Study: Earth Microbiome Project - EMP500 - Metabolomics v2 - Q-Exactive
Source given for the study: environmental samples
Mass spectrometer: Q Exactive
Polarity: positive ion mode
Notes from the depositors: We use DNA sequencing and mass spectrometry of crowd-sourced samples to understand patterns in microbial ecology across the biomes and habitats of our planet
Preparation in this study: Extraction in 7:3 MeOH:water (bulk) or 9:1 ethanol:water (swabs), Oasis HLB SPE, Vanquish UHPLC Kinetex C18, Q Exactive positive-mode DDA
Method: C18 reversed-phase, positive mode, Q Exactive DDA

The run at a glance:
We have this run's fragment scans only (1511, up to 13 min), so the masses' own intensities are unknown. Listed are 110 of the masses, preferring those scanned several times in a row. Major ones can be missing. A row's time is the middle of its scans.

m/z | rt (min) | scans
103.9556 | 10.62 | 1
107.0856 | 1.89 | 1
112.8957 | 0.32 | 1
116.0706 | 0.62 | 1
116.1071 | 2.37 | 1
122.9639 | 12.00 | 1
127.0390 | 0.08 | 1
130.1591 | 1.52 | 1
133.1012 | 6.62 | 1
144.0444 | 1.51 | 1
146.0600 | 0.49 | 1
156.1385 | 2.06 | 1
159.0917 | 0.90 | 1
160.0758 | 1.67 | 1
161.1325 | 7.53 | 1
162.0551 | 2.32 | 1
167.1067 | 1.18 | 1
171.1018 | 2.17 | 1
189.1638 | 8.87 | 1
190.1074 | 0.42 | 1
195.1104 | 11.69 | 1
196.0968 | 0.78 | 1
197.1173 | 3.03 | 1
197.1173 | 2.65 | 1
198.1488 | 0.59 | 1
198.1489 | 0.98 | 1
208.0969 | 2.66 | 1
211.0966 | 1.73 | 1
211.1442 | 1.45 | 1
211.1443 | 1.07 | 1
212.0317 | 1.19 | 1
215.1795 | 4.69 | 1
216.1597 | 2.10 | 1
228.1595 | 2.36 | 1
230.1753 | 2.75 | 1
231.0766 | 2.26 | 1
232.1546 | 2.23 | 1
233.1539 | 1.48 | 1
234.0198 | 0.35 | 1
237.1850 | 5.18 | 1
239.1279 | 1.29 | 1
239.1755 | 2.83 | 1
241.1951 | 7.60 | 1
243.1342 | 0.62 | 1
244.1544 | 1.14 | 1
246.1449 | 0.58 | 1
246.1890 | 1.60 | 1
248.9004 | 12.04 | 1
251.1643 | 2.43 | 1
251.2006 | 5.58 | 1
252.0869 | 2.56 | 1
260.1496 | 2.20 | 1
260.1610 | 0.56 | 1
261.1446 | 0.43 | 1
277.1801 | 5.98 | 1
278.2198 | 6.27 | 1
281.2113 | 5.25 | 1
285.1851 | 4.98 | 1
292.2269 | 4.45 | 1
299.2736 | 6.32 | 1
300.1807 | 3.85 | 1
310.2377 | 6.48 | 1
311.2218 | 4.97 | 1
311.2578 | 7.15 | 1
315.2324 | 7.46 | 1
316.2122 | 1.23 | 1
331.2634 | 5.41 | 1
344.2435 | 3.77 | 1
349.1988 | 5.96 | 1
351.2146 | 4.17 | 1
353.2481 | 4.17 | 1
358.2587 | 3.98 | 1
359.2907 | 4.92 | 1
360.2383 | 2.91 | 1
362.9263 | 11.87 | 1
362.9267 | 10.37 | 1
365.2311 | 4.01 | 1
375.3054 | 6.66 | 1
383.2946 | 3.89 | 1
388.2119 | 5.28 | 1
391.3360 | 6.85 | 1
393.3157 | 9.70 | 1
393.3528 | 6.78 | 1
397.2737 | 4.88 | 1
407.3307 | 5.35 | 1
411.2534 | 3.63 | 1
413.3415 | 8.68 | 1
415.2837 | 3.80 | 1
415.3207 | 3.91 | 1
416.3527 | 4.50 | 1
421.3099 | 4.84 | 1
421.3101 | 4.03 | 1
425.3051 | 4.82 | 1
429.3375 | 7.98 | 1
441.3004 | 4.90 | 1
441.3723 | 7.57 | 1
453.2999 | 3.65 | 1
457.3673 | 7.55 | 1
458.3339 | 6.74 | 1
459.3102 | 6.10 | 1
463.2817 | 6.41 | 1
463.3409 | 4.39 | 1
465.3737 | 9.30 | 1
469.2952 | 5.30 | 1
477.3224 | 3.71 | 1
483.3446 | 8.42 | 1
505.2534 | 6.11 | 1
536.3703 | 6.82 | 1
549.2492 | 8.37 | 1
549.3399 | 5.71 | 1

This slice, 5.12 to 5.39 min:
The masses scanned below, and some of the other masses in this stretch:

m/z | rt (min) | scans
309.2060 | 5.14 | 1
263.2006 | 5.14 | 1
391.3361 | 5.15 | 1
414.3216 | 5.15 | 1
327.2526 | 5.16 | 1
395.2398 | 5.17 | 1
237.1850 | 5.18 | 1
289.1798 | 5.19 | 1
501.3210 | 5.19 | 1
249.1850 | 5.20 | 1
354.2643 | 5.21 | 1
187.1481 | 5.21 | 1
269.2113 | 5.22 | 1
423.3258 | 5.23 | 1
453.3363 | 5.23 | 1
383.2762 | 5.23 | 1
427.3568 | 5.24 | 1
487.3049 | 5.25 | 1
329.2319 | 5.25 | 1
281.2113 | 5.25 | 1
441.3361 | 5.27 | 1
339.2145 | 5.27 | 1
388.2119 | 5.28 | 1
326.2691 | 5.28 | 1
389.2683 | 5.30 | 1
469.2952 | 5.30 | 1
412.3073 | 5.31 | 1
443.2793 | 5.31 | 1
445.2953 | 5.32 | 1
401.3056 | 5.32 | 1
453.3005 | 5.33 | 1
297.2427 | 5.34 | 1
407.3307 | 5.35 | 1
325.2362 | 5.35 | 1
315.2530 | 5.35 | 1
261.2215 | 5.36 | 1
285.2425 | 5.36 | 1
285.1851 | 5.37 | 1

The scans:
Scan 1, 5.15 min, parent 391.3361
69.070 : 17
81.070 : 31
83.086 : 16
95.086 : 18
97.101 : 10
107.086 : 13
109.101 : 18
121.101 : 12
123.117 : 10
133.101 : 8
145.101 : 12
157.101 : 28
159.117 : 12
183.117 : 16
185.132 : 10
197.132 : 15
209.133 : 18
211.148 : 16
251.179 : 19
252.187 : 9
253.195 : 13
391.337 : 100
Best ion formula, uncertain: C29H43+. Confidence 0.76.
Fragment ions: 391.337 C29H43+ precursor; 253.195 C19H25+ loss of C10H18; 252.187 C19H24+•; 251.179 C19H23+ loss of C10H20; 211.148 C16H19+ loss of C13H24; 209.133 C16H17+ loss of C13H26; 197.132 C15H17+ loss of C14H26; 185.132 C14H17+; 183.117 C14H15+; 157.101 C12H13+; 109.101 C8H13+; 107.086 C8H11+; 97.101 C7H13+; 95.086 C7H11+; 83.086 C6H11+; 81.070 C6H9+; 69.070 C5H9+

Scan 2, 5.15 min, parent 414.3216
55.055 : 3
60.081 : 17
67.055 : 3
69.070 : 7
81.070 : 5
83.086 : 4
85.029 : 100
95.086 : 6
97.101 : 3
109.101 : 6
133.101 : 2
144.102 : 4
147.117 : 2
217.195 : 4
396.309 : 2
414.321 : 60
Fragments are those of a acylcarnitine. Mass fits CAR 16:1;O, C23H43NO5, as [M+H]+. Only the carbons, unsaturation and extra oxygens of the chain are known.
Fragment ions: 414.321 C23H44NO5+ precursor; 144.102 C7H14NO2+; 109.101 C8H13+; 95.086 C7H11+; 85.029 C4H5O2+; 83.086 C6H11+; 81.070 C6H9+; 69.070 C5H9+; 60.081 C3H10N+

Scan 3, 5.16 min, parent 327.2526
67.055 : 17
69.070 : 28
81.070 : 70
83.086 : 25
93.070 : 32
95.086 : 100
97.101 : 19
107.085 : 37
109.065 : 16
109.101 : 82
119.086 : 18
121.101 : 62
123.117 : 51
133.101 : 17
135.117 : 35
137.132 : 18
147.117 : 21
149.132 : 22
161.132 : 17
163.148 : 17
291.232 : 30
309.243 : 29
Ion C19H35O4+, likely [M+H]+ of C19H34O4; structure open. Confidence 0.79.
Fragment ions: 309.243 C19H33O3+ loss of H2O; 291.232 C19H31O2+ loss of 2 H2O; 163.148 C12H19+ loss of C7H16O4; 137.132 C10H17+ loss of C9H18O4; 119.086 C9H11+; 109.101 C8H13+; 109.065 C7H9O+; 107.085 C8H11+; 97.101 C7H13+; 95.086 C7H11+; 93.070 C7H9+; 83.086 C6H11+; 81.070 C6H9+; 69.070 C5H9+; 67.055 C5H7+

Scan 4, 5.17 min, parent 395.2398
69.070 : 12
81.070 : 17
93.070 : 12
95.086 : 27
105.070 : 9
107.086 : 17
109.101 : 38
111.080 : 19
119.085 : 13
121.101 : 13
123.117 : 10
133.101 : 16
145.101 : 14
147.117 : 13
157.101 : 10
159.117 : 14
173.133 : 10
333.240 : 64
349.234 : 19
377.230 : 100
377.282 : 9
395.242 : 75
Ion C20H36NaO6+, likely [M+Na]+ of C20H36O6; structure open. Confidence 0.93.
Fragment ions: 395.242 C20H36NaO6+ precursor; 377.230 C20H34NaO5+ loss of H2O; 349.234 C19H34NaO4+ loss of CH2O2; 333.240 C19H34NaO3+ loss of CH2O3; 173.133 C13H17+; 157.101 C12H13+; 119.085 C9H11+; 111.080 C7H11O+; 109.101 C8H13+; 107.086 C8H11+; 105.070 C8H9+; 95.086 C7H11+; 93.070 C7H9+; 81.070 C6H9+; 69.070 C5H9+

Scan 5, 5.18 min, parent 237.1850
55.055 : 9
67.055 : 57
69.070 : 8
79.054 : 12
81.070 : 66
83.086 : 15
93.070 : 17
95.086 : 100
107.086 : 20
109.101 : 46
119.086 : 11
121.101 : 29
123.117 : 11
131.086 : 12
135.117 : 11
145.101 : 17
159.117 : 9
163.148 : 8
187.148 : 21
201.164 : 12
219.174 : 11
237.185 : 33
The ion is C15H25O2+. Confidence 1.00.
Fragment ions: 237.185 C15H25O2+ precursor; 219.174 C15H23O+ loss of H2O; 201.164 C15H21+ loss of 2 H2O; 187.148 C14H19+; 163.148 C12H19+ loss of C3H6O2; 119.086 C9H11+ loss of C6H14O2; 109.101 C8H13+ loss of C7H12O2; 107.086 C8H11+ loss of C7H14O2; 95.086 C7H11+ loss of C8H14O2; 93.070 C7H9+ loss of C8H16O2; 83.086 C6H11+ loss of C9H14O2; 81.070 C6H9+ loss of C9H16O2; 79.054 C6H7+ loss of C9H18O2; 69.070 C5H9+ loss of C10H16O2; 67.055 C5H7+ loss of C10H18O2; 55.055 C4H7+ loss of C11H18O2

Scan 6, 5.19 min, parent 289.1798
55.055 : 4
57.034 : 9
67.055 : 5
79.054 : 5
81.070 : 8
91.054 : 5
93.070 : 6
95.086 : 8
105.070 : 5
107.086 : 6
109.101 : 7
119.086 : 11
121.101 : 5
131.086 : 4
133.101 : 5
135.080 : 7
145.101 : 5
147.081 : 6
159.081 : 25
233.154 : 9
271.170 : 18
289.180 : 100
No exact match. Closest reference: FA 18:2;O3 ([M+H-2H2O]+ 293.2111), shifted by -4.0313 (-H4). Ion formula C18H25O3+. Treat the relationship as a lead only.
Fragment ions: 289.180 C18H25O3+ precursor; 271.170 C18H23O2+ loss of H2O; 159.081 C11H11O+ loss of C7H14O2; 147.081 C10H11O+ loss of C8H14O2; 135.080 C9H11O+ loss of C9H14O2; 119.086 C9H11+ loss of C9H14O3; 109.101 C8H13+ loss of C10H12O3; 107.086 C8H11+ loss of C10H14O3; 105.070 C8H9+ loss of C10H16O3; 95.086 C7H11+ loss of C11H14O3; 93.070 C7H9+ loss of C11H16O3; 91.054 C7H7+ loss of C11H18O3; 81.070 C6H9+; 79.054 C6H7+; 67.055 C5H7+; 55.055 C4H7+

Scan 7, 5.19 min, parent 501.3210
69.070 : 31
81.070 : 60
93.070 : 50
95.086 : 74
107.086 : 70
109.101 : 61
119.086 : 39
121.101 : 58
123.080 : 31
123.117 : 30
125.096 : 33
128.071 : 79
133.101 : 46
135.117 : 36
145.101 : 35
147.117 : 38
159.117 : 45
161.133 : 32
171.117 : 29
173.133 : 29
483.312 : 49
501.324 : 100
Fragments with one fitting formula: 173.133 C13H17+, 171.117 C13H15+, 128.071 C6H10NO2+, 125.096 C8H13O+, 123.080 C8H11O+, 119.086 C9H11+, 109.101 C8H13+, 107.086 C8H11+, 95.086 C7H11+, 93.070 C7H9+, 81.070 C6H9+, 69.070 C5H9+. No formula scored well. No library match.

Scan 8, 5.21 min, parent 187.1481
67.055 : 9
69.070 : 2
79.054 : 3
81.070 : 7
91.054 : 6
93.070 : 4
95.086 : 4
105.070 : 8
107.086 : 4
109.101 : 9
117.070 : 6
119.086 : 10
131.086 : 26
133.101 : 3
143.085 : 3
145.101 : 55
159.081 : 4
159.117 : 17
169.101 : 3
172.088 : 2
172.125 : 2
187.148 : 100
The ion is C14H19+. Confidence 1.00.
Fragment ions: 187.148 C14H19+ precursor; 143.085 C11H11+ loss of C3H8; 119.086 C9H11+ loss of C5H8; 117.070 C9H9+ loss of C5H10; 109.101 C8H13+ loss of C6H6; 107.086 C8H11+ loss of C6H8; 105.070 C8H9+ loss of C6H10; 95.086 C7H11+ loss of C7H8; 93.070 C7H9+ loss of C7H10; 91.054 C7H7+ loss of C7H12; 81.070 C6H9+ loss of C8H10; 79.054 C6H7+ loss of C8H12; 69.070 C5H9+ loss of C9H10; 67.055 C5H7+ loss of C9H12

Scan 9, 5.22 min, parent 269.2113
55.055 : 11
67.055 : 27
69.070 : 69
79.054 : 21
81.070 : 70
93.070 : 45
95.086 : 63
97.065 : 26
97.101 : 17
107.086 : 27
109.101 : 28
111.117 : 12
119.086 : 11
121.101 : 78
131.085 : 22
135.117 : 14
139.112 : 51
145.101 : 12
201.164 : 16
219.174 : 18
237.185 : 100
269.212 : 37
The ion is C16H29O3+. Confidence 0.98.
Fragment ions: 269.212 C16H29O3+ precursor; 237.185 C15H25O2+ loss of CH4O; 219.174 C15H23O+; 201.164 C15H21+; 139.112 C9H15O+ loss of C7H14O2; 119.086 C9H11+; 111.117 C8H15+ loss of C8H14O3; 109.101 C8H13+ loss of C8H16O3; 107.086 C8H11+ loss of C8H18O3; 97.101 C7H13+ loss of C9H16O3; 97.065 C6H9O+ loss of C10H20O2; 95.086 C7H11+ loss of C9H18O3; 93.070 C7H9+ loss of C9H20O3; 81.070 C6H9+ loss of C10H20O3; 79.054 C6H7+ loss of C10H22O3; 69.070 C5H9+; 67.055 C5H7+; 55.055 C4H7+

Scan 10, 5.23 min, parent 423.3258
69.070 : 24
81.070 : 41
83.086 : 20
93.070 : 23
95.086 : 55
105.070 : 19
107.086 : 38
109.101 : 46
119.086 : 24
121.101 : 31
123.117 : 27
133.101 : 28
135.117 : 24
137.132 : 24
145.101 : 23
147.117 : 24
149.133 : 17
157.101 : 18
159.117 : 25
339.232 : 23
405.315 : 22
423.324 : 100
The ion is C29H43O2+. Confidence 1.00.
Fragment ions: 423.324 C29H43O2+ precursor; 405.315 C29H41O+ loss of H2O; 339.232 C23H31O2+ loss of C6H12; 157.101 C12H13+; 137.132 C10H17+; 119.086 C9H11+; 109.101 C8H13+; 107.086 C8H11+; 105.070 C8H9+; 95.086 C7H11+; 93.070 C7H9+; 83.086 C6H11+; 81.070 C6H9+; 69.070 C5H9+

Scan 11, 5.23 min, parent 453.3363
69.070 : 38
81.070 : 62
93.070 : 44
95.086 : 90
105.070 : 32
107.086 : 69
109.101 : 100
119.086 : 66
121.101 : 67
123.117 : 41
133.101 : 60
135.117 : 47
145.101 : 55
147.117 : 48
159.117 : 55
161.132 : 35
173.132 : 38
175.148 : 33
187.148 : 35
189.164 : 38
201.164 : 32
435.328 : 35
The ion is C30H45O3+. Confidence 1.00.
Fragment ions: 201.164 C15H21+; 189.164 C14H21+; 187.148 C14H19+; 175.148 C13H19+; 173.132 C13H17+; 119.086 C9H11+; 109.101 C8H13+; 107.086 C8H11+; 105.070 C8H9+; 95.086 C7H11+; 93.070 C7H9+; 81.070 C6H9+; 69.070 C5H9+

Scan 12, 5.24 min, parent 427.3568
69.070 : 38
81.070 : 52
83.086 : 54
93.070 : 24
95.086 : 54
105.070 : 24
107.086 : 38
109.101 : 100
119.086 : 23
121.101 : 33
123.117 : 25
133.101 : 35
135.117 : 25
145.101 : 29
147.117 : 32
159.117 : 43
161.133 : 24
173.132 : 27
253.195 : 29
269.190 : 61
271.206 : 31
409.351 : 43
The ion is C29H47O2+. Confidence 0.99. Likely class: Steroids and steroid derivatives.
Fragment ions: 271.206 C19H27O+ loss of C10H20O; 269.190 C19H25O+ loss of C10H22O; 253.195 C19H25+ loss of C10H22O2; 173.132 C13H17+; 119.086 C9H11+; 109.101 C8H13+; 107.086 C8H11+; 105.070 C8H9+; 95.086 C7H11+; 93.070 C7H9+; 83.086 C6H11+; 81.070 C6H9+; 69.070 C5H9+

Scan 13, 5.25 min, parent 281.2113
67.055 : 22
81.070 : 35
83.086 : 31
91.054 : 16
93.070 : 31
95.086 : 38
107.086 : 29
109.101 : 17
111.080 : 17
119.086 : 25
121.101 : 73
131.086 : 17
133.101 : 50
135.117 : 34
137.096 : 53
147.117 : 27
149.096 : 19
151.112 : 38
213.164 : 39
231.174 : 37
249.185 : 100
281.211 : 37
The ion is C17H29O3+. Confidence 1.00.
Fragment ions: 281.211 C17H29O3+ precursor; 249.185 C16H25O2+ loss of CH4O; 231.174 C16H23O+; 213.164 C16H21+; 151.112 C10H15O+ loss of C7H14O2; 149.096 C10H13O+ loss of C7H16O2; 137.096 C9H13O+ loss of C8H16O2; 119.086 C9H11+ loss of C8H18O3; 111.080 C7H11O+ loss of C10H18O2; 109.101 C8H13+ loss of C9H16O3; 107.086 C8H11+ loss of C9H18O3; 95.086 C7H11+ loss of C10H18O3; 93.070 C7H9+ loss of C10H20O3; 91.054 C7H7+ loss of C10H22O3; 83.086 C6H11+ loss of C11H18O3; 81.070 C6H9+; 67.055 C5H7+

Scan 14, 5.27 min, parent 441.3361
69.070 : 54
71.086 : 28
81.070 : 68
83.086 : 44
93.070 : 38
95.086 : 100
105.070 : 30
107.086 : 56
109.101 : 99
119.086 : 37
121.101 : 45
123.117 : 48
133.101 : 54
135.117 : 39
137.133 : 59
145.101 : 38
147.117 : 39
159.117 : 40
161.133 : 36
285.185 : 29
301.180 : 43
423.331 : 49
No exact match. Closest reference: enoxolone, CC1(C(=O)O)CCC2(C)CCC3(C)C(=CC(=O)C4C5(C)CCC(O)C(C)(C)C5CCC43C)C2C1 ([M+H-H2O]+ 453.3363), shifted by -12.0000 (-C). That gives C29H45O3+. The link is tentative.
Fragment ions: 137.133 C10H17+; 119.086 C9H11+; 109.101 C8H13+; 107.086 C8H11+; 105.070 C8H9+; 95.086 C7H11+; 93.070 C7H9+; 83.086 C6H11+; 81.070 C6H9+; 71.086 C5H11+; 69.070 C5H9+

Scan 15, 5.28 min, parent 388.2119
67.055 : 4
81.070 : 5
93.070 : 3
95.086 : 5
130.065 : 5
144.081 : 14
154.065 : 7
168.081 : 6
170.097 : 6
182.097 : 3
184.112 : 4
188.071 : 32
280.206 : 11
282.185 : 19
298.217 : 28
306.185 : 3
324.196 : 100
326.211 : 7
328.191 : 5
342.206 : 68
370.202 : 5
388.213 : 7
Ion C22H30NO5+, likely [M+H]+ of C22H29NO5; structure open. Confidence 0.91.
Fragment ions: 388.213 C22H30NO5+ precursor; 370.202 C22H28NO4+ loss of H2O; 342.206 C21H28NO3+ loss of CH2O2; 328.191 C20H26NO3+ loss of C2H4O2; 326.211 C21H28NO2+ loss of CH2O3; 324.196 C21H26NO2+ loss of CH2O2 + H2O; 298.217 C20H28NO+ loss of C2H2O4; 282.185 C19H24NO+ loss of C3H6O4; 280.206 C20H26N+ loss of C2H4O5; 188.071 C11H10NO2+; 170.097 C12H12N+; 168.081 C12H10N+; 154.065 C11H8N+; 144.081 C10H10N+; 130.065 C9H8N+; 95.086 C7H11+; 81.070 C6H9+

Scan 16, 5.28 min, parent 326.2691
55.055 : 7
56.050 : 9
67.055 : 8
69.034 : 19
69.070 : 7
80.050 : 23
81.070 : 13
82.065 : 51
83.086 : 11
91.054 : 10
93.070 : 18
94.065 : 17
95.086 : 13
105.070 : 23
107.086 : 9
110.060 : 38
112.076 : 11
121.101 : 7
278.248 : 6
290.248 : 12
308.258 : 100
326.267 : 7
The ion is C19H36NO3+. Confidence 0.99.
Fragment ions: 326.267 C19H36NO3+ precursor; 308.258 C19H34NO2+ loss of H2O; 290.248 C19H32NO+ loss of 2 H2O; 278.248 C18H32NO+ loss of CH4O2; 112.076 C6H10NO+; 110.060 C6H8NO+; 107.086 C8H11+; 105.070 C8H9+; 95.086 C7H11+; 94.065 C6H8N+; 93.070 C7H9+; 91.054 C7H7+; 83.086 C6H11+; 82.065 C5H8N+; 81.070 C6H9+; 80.050 C5H6N+; 69.070 C5H9+; 69.034 C4H5O+; 67.055 C5H7+; 56.050 C3H6N+; 55.055 C4H7+

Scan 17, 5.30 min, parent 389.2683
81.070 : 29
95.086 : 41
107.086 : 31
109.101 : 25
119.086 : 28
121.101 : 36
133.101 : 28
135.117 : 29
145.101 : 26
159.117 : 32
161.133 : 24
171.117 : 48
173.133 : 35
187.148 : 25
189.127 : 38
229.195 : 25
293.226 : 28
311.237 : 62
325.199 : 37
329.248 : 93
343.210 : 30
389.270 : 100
The ion is C24H37O4+. Confidence 0.99.
Structure candidates, most likely first: CC(=O)OCC(C)C1CCC2C3CCC45OC4C(=O)CCC5(C)C3CCC12C as [M+H]+: 0.07; CC(=O)OC1CCC2(C)C3CCC4(C)C(CC(C)C4C(C)=O)C3CC3OC32C1 as [M+H]+: 0.05; CC(=O)OC1CCC2(C)C3CC(=O)C4(C)C(C(C)=O)CCC4C3CCC2(C)C1 as [M+H]+: 0.05; CC(=O)OCC(=O)C1(O)C(C)CC2C3CCC4CC(O)CCC4(C)C3CCC21C as [M+H-H2O]+: 0.03; other: 0.80
Fragment ions: 389.270 C24H37O4+ precursor; 329.248 C22H33O2+ loss of C2H4O2; 311.237 C22H31O+ loss of C2H6O3; 293.226 C22H29+; 229.195 C17H25+ loss of C7H12O4; 189.127 C13H17O+; 187.148 C14H19+; 173.133 C13H17+; 171.117 C13H15+; 119.086 C9H11+; 109.101 C8H13+; 107.086 C8H11+; 95.086 C7H11+; 81.070 C6H9+

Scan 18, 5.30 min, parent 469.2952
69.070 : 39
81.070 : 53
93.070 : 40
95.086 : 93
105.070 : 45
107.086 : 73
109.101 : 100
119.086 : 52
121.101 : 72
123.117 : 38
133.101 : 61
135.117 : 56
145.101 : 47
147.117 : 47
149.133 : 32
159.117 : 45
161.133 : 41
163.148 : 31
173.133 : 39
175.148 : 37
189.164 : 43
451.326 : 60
Best ion formula, uncertain: C29H41O5+. Confidence 0.77.
Fragment ions: 189.164 C14H21+; 175.148 C13H19+; 173.133 C13H17+; 163.148 C12H19+; 119.086 C9H11+; 109.101 C8H13+; 107.086 C8H11+; 105.070 C8H9+; 95.086 C7H11+; 93.070 C7H9+; 81.070 C6H9+; 69.070 C5H9+

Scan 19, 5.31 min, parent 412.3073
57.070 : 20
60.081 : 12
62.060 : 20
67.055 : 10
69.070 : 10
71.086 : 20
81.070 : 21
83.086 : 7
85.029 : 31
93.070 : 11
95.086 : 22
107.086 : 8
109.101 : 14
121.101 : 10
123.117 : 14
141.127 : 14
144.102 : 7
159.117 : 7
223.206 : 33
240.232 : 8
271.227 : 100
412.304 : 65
Fragments with one fitting formula: 144.102 C7H14NO2+, 141.127 C9H17O+, 109.101 C8H13+, 107.086 C8H11+, 95.086 C7H11+, 93.070 C7H9+, 85.029 C4H5O2+, 83.086 C6H11+, 81.070 C6H9+, 71.086 C5H11+, 69.070 C5H9+, 67.055 C5H7+, 62.060 C2H8NO+, 60.081 C3H10N+. Often a marker: 85.029 (the acylcarnitine marker); isomers are possible. Ranked ion formulas (unconfirmed): C23H42NO5+ 0.43. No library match.

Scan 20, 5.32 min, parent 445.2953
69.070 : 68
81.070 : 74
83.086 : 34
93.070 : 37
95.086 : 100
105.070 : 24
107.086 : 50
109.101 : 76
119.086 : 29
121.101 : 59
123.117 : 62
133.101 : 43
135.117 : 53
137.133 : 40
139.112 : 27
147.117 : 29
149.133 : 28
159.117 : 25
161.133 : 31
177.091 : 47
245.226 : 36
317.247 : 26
The ion is C27H41O5+. Confidence 0.93.
Fragment ions: 317.247 C21H33O2+ loss of C6H8O3; 245.226 C18H29+; 177.091 C11H13O2+; 139.112 C9H15O+; 137.133 C10H17+; 119.086 C9H11+; 109.101 C8H13+; 107.086 C8H11+; 105.070 C8H9+; 95.086 C7H11+; 93.070 C7H9+; 83.086 C6H11+; 81.070 C6H9+; 69.070 C5H9+

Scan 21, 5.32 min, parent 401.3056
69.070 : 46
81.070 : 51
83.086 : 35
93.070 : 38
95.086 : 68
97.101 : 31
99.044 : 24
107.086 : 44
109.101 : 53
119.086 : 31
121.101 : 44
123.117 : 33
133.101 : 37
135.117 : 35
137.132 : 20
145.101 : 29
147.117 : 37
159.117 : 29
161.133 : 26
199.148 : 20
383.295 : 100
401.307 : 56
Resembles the [M+H]+ spectrum of Ergosterol peroxide (CC(C)C(C)C=CC(C)C1CCC2C1(C)CCC1C23C=CC2(CC(O)CCC12C)OO3, m/z 429.3363); the precursor differs by -C2H4. That gives C26H40O3 ([M+H]+). Treat the relationship as a lead only.
Fragment ions: 401.307 C26H41O3+ precursor; 383.295 C26H39O2+ loss of H2O; 199.148 C15H19+; 137.132 C10H17+; 119.086 C9H11+; 109.101 C8H13+; 107.086 C8H11+; 97.101 C7H13+; 95.086 C7H11+; 93.070 C7H9+; 83.086 C6H11+; 81.070 C6H9+; 69.070 C5H9+

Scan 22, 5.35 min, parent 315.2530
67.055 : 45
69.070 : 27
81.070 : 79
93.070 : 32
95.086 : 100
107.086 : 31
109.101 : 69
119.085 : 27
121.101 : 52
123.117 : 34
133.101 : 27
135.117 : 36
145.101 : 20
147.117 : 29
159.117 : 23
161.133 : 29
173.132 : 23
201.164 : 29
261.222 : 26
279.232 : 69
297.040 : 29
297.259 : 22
Ion C18H35O4+, likely [M+H]+ of C18H34O4; structure open. Confidence 0.79.
Structure candidates for C18H34O4 [M+H]+, most likely first: 18-hydroxy-(9,10)-epoxy-octadecanoate, O=C(O)CCCCCCCC1OC1CCCCCCCCO: 0.10; other: 0.90
Fragment ions: 279.232 C18H31O2+ loss of 2 H2O; 261.222 C18H29O+ loss of 3 H2O; 201.164 C15H21+; 173.132 C13H17+; 119.085 C9H11+; 109.101 C8H13+; 107.086 C8H11+; 95.086 C7H11+; 93.070 C7H9+; 81.070 C6H9+; 69.070 C5H9+; 67.055 C5H7+

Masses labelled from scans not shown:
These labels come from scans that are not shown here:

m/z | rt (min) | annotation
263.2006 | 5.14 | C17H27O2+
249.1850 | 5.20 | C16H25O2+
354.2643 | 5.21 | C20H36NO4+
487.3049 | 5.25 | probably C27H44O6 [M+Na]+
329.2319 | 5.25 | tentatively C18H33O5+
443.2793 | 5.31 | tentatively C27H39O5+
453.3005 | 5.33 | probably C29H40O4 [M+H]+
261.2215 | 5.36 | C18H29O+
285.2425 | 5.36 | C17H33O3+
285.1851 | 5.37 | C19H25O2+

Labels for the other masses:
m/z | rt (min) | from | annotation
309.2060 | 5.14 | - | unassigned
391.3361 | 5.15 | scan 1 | tentatively C29H43+
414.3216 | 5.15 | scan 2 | CAR 16:1;O, C23H43NO5 [M+H]+
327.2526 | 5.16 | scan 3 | probably C19H34O4 [M+H]+
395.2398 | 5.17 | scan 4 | probably C20H36O6 [M+Na]+
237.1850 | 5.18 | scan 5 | C15H25O2+
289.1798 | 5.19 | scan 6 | C18H25O3+
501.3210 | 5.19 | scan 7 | unassigned
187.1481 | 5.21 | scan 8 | C14H19+
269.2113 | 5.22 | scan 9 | C16H29O3+
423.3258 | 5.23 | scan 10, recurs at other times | C29H43O2+ (perhaps background, or a peak's tail)
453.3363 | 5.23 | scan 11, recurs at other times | C30H45O3+ (perhaps background, or a peak's tail)
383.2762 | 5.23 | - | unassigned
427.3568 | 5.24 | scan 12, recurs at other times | C29H47O2+ (perhaps background, or a peak's tail)
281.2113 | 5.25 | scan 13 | C17H29O3+
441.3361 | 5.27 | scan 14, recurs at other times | C29H45O3+ (perhaps background, or a peak's tail)
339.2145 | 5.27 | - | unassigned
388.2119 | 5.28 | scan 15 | probably C22H29NO5 [M+H]+
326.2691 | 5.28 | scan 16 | C19H36NO3+
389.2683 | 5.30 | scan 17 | C24H37O4+
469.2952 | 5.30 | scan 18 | tentatively C29H41O5+
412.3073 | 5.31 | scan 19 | unassigned
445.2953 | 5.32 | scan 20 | C27H41O5+
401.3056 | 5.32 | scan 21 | probably C26H40O3 [M+H]+
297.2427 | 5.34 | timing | probably [M+H-H2O]+ of the molecule that gives 315.2530 (C18H34O4)
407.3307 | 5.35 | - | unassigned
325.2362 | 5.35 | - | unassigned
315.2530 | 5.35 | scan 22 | probably C18H34O4 [M+H]+

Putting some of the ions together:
- At 5.35 min, 2 masses probably come from one molecule, C18H34O4: 315.2530 [M+H]+ and 297.2427 [M+H-H2O]+.